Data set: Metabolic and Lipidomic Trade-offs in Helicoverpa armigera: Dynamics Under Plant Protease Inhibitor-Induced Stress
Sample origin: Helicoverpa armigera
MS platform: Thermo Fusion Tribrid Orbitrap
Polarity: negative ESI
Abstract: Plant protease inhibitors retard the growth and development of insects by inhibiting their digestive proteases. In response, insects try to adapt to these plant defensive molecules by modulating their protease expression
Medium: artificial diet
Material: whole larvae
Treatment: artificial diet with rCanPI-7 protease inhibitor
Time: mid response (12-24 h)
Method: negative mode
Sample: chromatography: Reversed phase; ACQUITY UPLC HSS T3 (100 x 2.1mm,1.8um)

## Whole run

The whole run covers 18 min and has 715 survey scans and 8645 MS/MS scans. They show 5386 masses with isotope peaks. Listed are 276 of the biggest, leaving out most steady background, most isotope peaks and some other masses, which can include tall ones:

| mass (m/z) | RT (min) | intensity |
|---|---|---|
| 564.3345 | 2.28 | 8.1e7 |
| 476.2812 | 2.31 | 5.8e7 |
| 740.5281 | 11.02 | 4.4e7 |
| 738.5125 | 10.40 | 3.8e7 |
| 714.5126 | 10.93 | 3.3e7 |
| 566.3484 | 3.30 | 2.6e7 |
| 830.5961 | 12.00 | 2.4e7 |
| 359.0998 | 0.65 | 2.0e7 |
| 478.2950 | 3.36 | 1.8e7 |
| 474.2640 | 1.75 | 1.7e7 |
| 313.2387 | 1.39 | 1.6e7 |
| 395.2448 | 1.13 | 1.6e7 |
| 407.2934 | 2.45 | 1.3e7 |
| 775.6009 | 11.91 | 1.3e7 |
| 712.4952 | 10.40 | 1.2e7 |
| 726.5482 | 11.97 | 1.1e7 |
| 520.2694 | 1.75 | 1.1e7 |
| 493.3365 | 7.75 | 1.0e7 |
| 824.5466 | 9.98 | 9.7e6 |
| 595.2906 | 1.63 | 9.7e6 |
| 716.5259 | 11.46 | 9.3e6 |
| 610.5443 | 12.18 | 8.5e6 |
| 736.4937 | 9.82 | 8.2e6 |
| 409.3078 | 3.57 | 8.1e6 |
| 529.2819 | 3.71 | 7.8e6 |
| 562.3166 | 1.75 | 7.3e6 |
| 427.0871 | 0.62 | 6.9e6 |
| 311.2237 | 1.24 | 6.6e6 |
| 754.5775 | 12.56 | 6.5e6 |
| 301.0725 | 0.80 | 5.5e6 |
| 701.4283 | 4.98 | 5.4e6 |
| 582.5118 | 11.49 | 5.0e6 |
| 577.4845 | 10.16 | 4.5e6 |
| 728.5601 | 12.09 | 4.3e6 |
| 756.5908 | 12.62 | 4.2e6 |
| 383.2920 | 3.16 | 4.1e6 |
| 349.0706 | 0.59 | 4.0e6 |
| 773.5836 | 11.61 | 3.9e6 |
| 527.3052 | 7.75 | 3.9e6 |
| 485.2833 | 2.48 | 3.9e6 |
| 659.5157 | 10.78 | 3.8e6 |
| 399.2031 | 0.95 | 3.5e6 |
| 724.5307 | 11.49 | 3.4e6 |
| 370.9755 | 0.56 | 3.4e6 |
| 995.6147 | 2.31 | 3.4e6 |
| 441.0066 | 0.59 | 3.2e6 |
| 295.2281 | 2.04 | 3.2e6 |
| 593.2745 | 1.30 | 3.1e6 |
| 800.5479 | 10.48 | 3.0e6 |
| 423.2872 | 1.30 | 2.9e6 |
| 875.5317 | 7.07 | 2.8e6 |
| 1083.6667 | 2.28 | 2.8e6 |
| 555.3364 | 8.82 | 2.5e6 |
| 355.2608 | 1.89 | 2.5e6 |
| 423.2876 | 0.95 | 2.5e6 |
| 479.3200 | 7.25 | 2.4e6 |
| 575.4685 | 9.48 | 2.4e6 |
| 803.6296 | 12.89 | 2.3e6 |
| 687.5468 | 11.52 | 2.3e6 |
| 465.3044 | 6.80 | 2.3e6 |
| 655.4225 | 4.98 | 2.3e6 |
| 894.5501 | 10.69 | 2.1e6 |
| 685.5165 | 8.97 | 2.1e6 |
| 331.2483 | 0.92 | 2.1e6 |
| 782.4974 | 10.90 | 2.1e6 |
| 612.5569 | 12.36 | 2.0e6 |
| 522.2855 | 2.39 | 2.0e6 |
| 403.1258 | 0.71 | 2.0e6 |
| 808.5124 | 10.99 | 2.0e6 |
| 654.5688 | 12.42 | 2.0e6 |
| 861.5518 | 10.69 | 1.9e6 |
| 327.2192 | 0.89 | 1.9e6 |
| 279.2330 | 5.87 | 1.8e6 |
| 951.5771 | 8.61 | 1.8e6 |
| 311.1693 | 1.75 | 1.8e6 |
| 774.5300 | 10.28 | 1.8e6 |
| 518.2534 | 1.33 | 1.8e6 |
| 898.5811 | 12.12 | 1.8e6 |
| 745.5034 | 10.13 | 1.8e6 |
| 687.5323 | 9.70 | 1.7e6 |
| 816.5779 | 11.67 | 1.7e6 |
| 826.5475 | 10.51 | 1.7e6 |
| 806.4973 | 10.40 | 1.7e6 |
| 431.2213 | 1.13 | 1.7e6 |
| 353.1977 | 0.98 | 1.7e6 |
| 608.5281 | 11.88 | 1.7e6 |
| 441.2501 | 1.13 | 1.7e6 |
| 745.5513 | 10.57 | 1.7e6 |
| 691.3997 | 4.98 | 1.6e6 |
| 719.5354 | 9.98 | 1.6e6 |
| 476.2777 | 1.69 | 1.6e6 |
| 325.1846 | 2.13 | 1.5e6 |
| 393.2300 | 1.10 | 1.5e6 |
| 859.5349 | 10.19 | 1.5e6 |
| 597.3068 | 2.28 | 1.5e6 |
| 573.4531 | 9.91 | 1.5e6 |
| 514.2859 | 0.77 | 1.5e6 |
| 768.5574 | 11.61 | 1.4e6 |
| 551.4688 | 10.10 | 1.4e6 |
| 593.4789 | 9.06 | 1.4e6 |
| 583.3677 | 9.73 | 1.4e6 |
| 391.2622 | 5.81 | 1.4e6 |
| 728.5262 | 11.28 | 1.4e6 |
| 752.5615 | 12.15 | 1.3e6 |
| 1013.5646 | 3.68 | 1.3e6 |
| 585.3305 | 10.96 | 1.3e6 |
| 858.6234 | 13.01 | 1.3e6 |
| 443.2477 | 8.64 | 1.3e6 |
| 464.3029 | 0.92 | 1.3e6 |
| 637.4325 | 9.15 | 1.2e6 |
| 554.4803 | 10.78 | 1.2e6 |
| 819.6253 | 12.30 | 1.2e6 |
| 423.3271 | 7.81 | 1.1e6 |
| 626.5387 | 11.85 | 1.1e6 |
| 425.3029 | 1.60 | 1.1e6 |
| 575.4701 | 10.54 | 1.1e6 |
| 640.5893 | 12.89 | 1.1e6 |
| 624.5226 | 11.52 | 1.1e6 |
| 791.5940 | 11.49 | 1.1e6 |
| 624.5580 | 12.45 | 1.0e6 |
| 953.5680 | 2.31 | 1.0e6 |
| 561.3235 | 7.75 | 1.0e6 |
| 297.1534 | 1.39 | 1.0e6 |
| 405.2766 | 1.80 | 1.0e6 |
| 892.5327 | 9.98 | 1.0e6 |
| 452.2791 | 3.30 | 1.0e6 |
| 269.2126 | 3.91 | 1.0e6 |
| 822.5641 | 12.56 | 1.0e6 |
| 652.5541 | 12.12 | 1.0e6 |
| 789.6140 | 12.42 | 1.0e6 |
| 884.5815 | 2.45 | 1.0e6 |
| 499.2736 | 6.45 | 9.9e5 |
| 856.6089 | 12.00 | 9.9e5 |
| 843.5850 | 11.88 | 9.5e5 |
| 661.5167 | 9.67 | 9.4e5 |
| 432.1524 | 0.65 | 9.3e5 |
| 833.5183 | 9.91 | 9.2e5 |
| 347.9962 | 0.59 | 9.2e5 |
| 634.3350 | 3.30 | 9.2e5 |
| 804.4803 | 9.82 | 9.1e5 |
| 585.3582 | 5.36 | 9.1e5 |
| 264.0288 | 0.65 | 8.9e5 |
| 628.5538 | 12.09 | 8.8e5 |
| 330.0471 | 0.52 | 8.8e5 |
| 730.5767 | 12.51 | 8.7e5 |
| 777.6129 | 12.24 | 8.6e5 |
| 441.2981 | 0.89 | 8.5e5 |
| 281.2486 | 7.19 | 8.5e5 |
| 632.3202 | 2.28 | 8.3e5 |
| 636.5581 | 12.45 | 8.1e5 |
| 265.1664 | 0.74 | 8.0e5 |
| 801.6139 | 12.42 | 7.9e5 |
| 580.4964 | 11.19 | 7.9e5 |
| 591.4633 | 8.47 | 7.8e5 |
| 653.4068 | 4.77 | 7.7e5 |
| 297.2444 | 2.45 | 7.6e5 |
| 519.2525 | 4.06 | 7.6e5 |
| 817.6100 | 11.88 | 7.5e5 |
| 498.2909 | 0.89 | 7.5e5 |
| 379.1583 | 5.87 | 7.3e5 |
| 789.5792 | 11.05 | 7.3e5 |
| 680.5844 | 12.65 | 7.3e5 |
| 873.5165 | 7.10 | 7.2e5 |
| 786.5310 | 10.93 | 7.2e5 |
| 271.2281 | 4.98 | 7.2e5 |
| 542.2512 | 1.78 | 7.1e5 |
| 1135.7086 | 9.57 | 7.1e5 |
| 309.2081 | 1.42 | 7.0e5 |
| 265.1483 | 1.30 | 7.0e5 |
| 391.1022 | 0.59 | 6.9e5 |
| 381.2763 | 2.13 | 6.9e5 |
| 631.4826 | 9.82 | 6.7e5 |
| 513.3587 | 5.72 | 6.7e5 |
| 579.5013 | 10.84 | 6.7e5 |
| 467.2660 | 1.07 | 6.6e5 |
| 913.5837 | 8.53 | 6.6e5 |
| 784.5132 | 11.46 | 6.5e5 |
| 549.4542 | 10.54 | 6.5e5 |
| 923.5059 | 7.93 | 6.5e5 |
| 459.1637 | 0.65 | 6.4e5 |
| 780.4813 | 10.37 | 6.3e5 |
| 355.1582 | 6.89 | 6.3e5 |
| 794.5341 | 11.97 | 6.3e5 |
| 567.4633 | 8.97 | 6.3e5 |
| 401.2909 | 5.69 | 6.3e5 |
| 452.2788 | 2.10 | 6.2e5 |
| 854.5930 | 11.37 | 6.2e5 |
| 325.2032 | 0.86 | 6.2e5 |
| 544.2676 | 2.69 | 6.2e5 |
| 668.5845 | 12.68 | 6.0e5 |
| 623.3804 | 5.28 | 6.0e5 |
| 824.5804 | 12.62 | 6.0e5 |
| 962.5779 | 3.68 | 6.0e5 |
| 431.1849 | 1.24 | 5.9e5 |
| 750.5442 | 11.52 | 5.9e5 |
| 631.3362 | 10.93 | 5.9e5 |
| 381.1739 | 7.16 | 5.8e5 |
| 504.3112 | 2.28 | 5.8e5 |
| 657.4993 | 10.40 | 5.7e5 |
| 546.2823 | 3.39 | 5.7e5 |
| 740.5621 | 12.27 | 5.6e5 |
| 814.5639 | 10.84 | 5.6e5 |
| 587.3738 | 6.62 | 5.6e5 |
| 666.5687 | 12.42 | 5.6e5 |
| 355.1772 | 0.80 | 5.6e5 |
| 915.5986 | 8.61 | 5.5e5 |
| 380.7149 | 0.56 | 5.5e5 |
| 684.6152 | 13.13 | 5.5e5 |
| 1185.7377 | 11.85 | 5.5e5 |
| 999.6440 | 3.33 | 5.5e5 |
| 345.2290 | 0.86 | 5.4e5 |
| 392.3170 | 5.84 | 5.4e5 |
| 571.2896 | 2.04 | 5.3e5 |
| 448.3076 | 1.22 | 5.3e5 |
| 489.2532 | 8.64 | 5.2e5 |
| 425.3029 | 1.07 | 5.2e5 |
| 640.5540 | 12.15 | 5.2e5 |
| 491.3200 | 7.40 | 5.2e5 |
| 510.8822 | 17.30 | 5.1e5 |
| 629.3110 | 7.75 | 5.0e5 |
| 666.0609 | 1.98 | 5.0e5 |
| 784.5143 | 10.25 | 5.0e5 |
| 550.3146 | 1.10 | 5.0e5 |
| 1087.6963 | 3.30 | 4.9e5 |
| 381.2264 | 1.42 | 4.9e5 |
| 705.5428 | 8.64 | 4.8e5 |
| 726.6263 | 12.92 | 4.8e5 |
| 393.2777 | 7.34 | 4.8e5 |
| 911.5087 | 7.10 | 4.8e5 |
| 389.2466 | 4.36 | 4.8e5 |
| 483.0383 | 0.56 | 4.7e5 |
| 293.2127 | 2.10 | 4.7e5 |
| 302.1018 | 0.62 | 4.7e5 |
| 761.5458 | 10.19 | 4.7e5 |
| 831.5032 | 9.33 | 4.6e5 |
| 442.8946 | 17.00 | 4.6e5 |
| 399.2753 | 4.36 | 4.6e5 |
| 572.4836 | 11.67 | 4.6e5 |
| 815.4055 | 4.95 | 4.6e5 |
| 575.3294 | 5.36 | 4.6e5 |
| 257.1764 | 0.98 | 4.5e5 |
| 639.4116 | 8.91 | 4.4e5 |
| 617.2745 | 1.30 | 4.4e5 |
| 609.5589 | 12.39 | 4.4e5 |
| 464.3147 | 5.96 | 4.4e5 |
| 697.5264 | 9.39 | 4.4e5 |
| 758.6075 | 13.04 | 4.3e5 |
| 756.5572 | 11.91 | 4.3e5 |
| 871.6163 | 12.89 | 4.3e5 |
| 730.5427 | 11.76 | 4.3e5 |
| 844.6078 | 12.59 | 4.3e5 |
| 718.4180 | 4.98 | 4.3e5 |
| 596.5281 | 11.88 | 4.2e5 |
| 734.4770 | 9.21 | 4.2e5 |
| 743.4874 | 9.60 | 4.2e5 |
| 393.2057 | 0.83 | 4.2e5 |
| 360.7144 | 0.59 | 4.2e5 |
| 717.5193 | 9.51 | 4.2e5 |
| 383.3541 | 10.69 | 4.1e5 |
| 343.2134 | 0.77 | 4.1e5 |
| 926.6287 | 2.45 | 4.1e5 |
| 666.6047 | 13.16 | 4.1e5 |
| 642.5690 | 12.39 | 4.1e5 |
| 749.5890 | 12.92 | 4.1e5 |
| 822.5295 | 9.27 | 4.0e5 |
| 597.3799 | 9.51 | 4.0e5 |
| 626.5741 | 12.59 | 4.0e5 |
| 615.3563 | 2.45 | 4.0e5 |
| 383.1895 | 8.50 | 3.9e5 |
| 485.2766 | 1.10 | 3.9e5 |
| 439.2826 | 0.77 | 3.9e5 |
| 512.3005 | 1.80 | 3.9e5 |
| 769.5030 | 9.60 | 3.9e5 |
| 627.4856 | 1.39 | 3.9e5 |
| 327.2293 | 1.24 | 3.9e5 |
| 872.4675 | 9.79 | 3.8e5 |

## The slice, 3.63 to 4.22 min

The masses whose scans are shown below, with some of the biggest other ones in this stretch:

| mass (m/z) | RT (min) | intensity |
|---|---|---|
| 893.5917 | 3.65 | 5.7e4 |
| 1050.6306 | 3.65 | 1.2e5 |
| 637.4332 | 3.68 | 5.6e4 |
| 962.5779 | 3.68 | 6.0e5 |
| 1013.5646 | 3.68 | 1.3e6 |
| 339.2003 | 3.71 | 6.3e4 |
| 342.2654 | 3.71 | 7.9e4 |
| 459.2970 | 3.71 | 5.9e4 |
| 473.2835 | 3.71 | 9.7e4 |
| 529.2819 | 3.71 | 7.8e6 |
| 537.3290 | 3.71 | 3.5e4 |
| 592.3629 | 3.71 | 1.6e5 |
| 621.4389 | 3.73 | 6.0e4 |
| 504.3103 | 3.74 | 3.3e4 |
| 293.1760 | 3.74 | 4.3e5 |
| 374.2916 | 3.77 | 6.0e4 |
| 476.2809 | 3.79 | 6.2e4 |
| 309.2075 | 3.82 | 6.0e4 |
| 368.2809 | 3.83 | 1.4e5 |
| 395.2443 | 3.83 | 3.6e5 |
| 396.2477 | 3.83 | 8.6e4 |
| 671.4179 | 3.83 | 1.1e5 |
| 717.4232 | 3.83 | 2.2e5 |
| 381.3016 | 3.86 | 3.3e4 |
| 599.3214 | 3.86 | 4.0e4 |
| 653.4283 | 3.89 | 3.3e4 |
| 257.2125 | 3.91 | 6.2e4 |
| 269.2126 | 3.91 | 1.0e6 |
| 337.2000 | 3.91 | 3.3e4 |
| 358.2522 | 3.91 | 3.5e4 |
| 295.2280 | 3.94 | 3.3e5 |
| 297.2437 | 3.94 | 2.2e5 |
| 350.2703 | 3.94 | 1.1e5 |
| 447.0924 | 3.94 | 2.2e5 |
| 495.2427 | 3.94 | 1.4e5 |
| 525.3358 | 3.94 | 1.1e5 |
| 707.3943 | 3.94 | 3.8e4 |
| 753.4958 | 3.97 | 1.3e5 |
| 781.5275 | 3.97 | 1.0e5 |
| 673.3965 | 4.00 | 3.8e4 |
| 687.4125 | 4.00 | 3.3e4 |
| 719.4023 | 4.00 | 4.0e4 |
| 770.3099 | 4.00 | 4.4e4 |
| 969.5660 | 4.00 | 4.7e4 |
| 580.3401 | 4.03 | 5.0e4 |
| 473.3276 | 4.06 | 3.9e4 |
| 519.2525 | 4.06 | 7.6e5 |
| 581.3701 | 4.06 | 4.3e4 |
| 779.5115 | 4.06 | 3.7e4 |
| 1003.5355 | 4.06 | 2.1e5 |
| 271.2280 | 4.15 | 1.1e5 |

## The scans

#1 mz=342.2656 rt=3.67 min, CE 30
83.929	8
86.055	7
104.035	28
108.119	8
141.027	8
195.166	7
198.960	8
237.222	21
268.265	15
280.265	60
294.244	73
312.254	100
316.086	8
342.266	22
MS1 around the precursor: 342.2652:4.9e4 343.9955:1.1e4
[M-H]- of C19H37NO4; probably Ser-C16:0, CCCCCCCCCCCCCCCC(=O)NC(CO)C(=O)O or a near isomer. (p = 0.77). Class: Carboxylic acids and derivatives.
Peak assignments: 104.035 = C3H6NO3-; 237.222 = C16H29O-; 268.265 = C17H34NO- (loss of C2H2O3); 280.265 = C18H34NO- (loss of CH2O3); 294.244 = C18H32NO2- (loss of CH4O2); 312.254 = C18H34NO3- (loss of CH2O); 342.266 = C19H36NO4- precursor

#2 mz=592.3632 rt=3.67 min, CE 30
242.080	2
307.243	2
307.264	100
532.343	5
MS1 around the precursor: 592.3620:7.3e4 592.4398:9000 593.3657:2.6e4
[M+HCOO]- of LPC 20:2, C28H54NO7P (rule-based lipid annotation). The chain is known only by its carbons and double bonds.
Peak assignments: 307.264 = C20H35O2-; 532.343 = C27H51NO7P- (loss of C2H4O2)

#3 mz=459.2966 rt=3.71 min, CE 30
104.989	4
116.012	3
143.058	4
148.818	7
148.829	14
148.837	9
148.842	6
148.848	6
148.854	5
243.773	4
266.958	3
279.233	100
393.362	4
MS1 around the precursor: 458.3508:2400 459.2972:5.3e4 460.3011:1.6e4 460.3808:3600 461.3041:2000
Ion formula probably C24H43O8-. (p = 0.80).
Peak assignments: 279.233 = C18H31O2-

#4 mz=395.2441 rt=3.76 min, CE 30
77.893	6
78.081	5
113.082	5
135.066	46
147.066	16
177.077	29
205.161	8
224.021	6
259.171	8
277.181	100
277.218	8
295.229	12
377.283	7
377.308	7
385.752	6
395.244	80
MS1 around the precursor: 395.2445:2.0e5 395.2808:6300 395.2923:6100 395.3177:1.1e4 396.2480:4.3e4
Ion formula probably C22H35O6-. (p = 0.78).
Peak assignments: 135.066 = C5H11O4-; 147.066 = C6H11O4-; 177.077 = C7H13O5-; 205.161 = C14H21O-; 259.171 = C17H23O2-; 277.181 = C17H25O3-; 277.218 = C18H29O2-; 295.229 = C18H31O3-; 395.244 = C22H35O6- precursor

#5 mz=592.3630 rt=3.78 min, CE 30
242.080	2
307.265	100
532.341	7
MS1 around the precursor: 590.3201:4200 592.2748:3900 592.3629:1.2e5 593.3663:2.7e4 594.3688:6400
Fragments are those of a lysophosphatidylcholine. Mass fits LPC 20:2, C28H54NO7P, as [M+HCOO]-.
Peak assignments: 307.265 = C20H35O2-; 532.341 = C27H51NO7P- (loss of C2H4O2)

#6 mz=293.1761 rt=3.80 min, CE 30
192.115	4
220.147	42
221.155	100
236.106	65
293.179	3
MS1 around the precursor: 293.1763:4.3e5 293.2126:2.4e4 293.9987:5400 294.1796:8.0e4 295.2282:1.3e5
Precursor ion composition C17H25O4-; no structure assigned.
Peak assignments: 220.147 = C14H20O2-•; 221.155 = C14H21O2- (loss of C3H4O2); 236.106 = C13H16O4-•

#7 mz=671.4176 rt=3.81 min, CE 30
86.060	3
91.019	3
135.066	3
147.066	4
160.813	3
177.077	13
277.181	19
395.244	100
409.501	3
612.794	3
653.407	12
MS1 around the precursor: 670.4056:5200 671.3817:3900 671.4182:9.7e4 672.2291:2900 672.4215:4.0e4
Precursor loses H2O to 653.407. Candidate ion formulas, none certain: C39H59O9- 0.89. The first would be C39H60O9 as [M-H]-. Under C39H59O9-: fragments: 653.407 C39H57O8-, 395.244 C22H35O6-, 277.181 C17H25O3-, 177.077 C7H13O5-, 147.066 C6H11O4-. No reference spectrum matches.

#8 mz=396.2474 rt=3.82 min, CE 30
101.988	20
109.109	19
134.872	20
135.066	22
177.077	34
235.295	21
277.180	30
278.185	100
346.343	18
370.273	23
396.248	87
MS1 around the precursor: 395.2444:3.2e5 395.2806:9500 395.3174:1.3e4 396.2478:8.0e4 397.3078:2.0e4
Ion formula probably C22H35O6-. The selected precursor is its M+1 isotope peak.

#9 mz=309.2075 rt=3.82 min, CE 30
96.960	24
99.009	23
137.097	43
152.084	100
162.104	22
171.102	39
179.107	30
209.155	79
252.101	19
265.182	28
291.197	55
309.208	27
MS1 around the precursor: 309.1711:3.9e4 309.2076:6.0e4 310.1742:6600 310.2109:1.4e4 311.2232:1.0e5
The ion is C18H29O4-. (p = 1.00).
Peak assignments: 99.009 = C4H3O3-; 137.097 = C9H13O-; 152.084 = C9H12O2-•; 162.104 = C11H14O-•; 171.102 = C9H15O3-; 179.107 = C11H15O2-; 209.155 = C13H21O2-; 265.182 = C16H25O3- (loss of C2H4O); 291.197 = C18H27O3- (loss of H2O); 309.208 = C18H29O4- precursor

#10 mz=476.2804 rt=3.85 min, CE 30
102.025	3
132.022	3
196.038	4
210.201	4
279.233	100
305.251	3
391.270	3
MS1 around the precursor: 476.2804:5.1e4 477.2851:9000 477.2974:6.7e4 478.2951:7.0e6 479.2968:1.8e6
Level 3: LPE 18:2 | C23H44NO7P | [M-H]-.
Peak assignments: 196.038 = C5H11NO5P-; 279.233 = C18H31O2-

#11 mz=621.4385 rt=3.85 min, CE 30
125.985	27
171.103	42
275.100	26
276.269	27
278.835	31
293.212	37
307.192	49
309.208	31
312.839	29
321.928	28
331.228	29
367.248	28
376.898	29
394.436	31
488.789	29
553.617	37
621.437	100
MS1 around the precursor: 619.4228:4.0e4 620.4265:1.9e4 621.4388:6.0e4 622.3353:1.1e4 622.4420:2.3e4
The ion is C36H61O8-.

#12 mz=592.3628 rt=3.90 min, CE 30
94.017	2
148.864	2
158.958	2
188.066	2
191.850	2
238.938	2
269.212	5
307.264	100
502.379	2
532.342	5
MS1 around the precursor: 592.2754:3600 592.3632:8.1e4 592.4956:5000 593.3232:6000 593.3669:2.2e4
Level 3: LPC 20:2 | C28H54NO7P | [M+HCOO]-. Double-bond position and branching are not determined.
Peak assignments: 269.212 = C16H29O3-; 307.264 = C20H35O2-; 532.342 = C27H51NO7P- (loss of C2H4O2)

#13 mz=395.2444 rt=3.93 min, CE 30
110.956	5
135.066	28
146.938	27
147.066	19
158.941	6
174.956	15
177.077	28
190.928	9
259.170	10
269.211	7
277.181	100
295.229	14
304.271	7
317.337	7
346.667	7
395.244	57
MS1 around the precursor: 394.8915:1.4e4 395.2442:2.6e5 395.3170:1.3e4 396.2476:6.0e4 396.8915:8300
Tentatively CC(C)(C)c1cc(CCC(=O)OCC(CO)(CO)CO)cc(C(C)(C)C)c1O (C22H36O6, [M-H]-). (p = 0.51).
Peak assignments: 135.066 = C5H11O4-; 147.066 = C6H11O4-; 177.077 = C7H13O5-; 259.170 = C17H23O2-; 277.181 = C17H25O3-; 295.229 = C18H31O3-; 395.244 = C22H35O6- precursor
Ranked candidates for C22H36O6 [M-H]-: CC(C)(C)c1cc(CCC(=O)OCC(CO)(CO)CO)cc(C(C)(C)C)c1O: 51%; CCCCc1cc(CCC(=O)OCC(CO)(CO)CO)cc(CCCC)c1O: 5%; something else: 44%

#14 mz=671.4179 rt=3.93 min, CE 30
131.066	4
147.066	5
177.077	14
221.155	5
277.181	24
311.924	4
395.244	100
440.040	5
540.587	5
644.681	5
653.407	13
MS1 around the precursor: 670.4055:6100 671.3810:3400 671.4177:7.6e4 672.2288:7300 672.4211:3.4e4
Precursor loses H2O to 653.407. Candidate ion formulas, none certain: C39H59O9- 0.81. The first would be C39H60O9 as [M-H]-. Under C39H59O9-: assigned ions: 653.407 C39H57O8-, 395.244 C22H35O6-, 277.181 C17H25O3-, 221.155 C14H21O2-, 177.077 C7H13O5-, 147.066 C6H11O4-. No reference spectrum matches.

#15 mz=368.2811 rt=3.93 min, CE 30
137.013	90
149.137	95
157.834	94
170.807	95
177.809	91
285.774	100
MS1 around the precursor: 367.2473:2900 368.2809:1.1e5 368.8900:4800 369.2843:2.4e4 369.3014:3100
Ion formula probably C21H38NO4-. Some main peaks are unassigned, so the spectrum may be mixed.

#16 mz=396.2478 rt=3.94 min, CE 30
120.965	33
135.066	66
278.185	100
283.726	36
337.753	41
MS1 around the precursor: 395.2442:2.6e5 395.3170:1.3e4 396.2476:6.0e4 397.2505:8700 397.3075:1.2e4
Ion formula probably C22H35O6-. The selected precursor is its M+1 isotope peak.

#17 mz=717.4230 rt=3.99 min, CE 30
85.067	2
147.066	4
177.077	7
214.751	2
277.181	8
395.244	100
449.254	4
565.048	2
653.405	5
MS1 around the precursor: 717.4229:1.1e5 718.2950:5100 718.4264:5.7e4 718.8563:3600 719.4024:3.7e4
Candidate ion formulas, none certain: C40H61O11- 0.77. Under C40H61O11-: fragments: 653.405 C39H57O8-, 449.254 C25H37O7-, 395.244 C22H35O6-, 277.181 C17H25O3-, 177.077 C7H13O5-. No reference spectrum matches.

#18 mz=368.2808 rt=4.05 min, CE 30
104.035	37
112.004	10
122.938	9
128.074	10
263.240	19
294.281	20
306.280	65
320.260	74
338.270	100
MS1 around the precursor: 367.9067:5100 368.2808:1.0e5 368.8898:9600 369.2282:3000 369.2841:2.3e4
Likely formula C21H39NO4 ([M-H]-, ion C21H38NO4-). (p = 0.99). Class: Carboxylic acids and derivatives.
Peak assignments: 104.035 = C3H6NO3-; 112.004 = C4H2NO3-; 294.281 = C19H36NO- (loss of C2H2O3); 306.280 = C20H36NO- (loss of CH2O3); 320.260 = C20H34NO2- (loss of CH4O2); 338.270 = C20H36NO3- (loss of CH2O)

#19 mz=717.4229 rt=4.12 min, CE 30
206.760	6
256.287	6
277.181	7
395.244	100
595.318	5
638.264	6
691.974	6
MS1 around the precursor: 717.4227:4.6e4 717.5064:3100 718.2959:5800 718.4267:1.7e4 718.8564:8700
Ion formula probably C40H61O11-. (p = 0.66).
Peak assignments: 277.181 = C17H25O3-; 395.244 = C22H35O6-

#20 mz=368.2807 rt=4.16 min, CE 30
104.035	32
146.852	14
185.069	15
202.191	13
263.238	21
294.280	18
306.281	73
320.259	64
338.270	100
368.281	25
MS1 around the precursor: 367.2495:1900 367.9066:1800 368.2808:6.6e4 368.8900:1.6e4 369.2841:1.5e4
Likely formula C21H39NO4 ([M-H]-, ion C21H38NO4-). (p = 0.98). Class: Carboxylic acids and derivatives.
Peak assignments: 104.035 = C3H6NO3-; 185.069 = C8H11NO4-•; 263.238 = C18H31O-; 294.280 = C19H36NO- (loss of C2H2O3); 306.281 = C20H36NO- (loss of CH2O3); 320.259 = C20H34NO2- (loss of CH4O2); 338.270 = C20H36NO3- (loss of CH2O); 368.281 = C21H38NO4- precursor

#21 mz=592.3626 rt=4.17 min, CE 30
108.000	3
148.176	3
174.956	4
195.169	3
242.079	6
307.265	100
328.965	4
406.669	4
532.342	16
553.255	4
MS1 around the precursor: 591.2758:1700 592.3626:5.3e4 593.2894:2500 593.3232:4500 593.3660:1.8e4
LPC 20:2, C28H54NO7P, [M+HCOO]-; lysophosphatidylcholine by its class-specific fragments.
Peak assignments: 242.079 = C7H17NO6P-; 307.265 = C20H35O2-; 532.342 = C27H51NO7P- (loss of C2H4O2)

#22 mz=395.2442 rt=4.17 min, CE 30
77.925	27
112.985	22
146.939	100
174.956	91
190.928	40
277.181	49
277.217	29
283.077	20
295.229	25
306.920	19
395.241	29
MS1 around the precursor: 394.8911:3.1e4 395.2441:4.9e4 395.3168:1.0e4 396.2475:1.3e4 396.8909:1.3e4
Elutes with scan 19, whose fragments include this mass, so it may be a piece formed before the scan. From this scan alone: Ion formula probably C22H35O6-. Some main peaks are unassigned, so the spectrum may be mixed.

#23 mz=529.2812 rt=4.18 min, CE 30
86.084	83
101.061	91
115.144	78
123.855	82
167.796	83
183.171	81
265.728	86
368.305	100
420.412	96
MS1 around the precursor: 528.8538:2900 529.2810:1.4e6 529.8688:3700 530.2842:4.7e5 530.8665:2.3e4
Ion formula probably C30H41O8-. Some main peaks are unassigned, so the spectrum may be mixed.

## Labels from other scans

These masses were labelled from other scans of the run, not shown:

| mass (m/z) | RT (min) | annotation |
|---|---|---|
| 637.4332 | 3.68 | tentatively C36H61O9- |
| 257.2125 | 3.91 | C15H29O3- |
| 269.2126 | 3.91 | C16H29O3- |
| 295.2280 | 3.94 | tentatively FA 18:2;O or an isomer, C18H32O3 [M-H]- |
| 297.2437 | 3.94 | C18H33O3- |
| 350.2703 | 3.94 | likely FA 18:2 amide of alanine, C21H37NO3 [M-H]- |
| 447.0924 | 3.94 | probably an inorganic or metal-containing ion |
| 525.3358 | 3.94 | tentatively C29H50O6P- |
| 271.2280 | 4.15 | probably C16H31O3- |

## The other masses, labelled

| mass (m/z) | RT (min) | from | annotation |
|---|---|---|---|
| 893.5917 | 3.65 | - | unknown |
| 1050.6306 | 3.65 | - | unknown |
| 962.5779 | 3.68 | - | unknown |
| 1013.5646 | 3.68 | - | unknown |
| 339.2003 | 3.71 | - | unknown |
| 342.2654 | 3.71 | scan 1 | likely Ser-C16:0 or an isomer, C19H37NO4 [M-H]- |
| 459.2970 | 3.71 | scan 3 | tentatively C24H43O8- |
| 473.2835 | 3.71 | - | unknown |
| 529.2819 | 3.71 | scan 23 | tentatively C30H41O8- (the spectrum may be mixed) |
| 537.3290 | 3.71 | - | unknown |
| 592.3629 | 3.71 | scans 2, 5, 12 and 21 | LPC 20:2, C28H54NO7P [M+HCOO]- |
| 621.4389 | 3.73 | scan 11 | probably C36H61O8- |
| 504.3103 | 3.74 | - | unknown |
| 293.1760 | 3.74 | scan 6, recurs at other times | C17H25O4- (perhaps background, or a peak's tail) |
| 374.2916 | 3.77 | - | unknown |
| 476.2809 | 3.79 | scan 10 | LPE 18:2, C23H44NO7P [M-H]- |
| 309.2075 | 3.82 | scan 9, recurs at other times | C18H29O4- (perhaps background, or a peak's tail) |
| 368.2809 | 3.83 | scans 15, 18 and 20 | probably C21H39NO4 [M-H]- |
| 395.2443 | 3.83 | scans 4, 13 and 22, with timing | tentatively CC(C)(C)c1cc(CCC(=O)OCC(CO)(CO)CO)cc(C(C)(C)C)c1O, C22H36O6 [M-H]-, usually a lab contaminant, though it may just be an in-source fragment of the molecule that gives 717.4232 (tentatively C40H61O11-) |
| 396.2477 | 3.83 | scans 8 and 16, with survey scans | probably an isotope peak of 395.2443 |
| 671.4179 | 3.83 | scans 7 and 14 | unknown |
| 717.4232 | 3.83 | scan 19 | tentatively C40H61O11- |
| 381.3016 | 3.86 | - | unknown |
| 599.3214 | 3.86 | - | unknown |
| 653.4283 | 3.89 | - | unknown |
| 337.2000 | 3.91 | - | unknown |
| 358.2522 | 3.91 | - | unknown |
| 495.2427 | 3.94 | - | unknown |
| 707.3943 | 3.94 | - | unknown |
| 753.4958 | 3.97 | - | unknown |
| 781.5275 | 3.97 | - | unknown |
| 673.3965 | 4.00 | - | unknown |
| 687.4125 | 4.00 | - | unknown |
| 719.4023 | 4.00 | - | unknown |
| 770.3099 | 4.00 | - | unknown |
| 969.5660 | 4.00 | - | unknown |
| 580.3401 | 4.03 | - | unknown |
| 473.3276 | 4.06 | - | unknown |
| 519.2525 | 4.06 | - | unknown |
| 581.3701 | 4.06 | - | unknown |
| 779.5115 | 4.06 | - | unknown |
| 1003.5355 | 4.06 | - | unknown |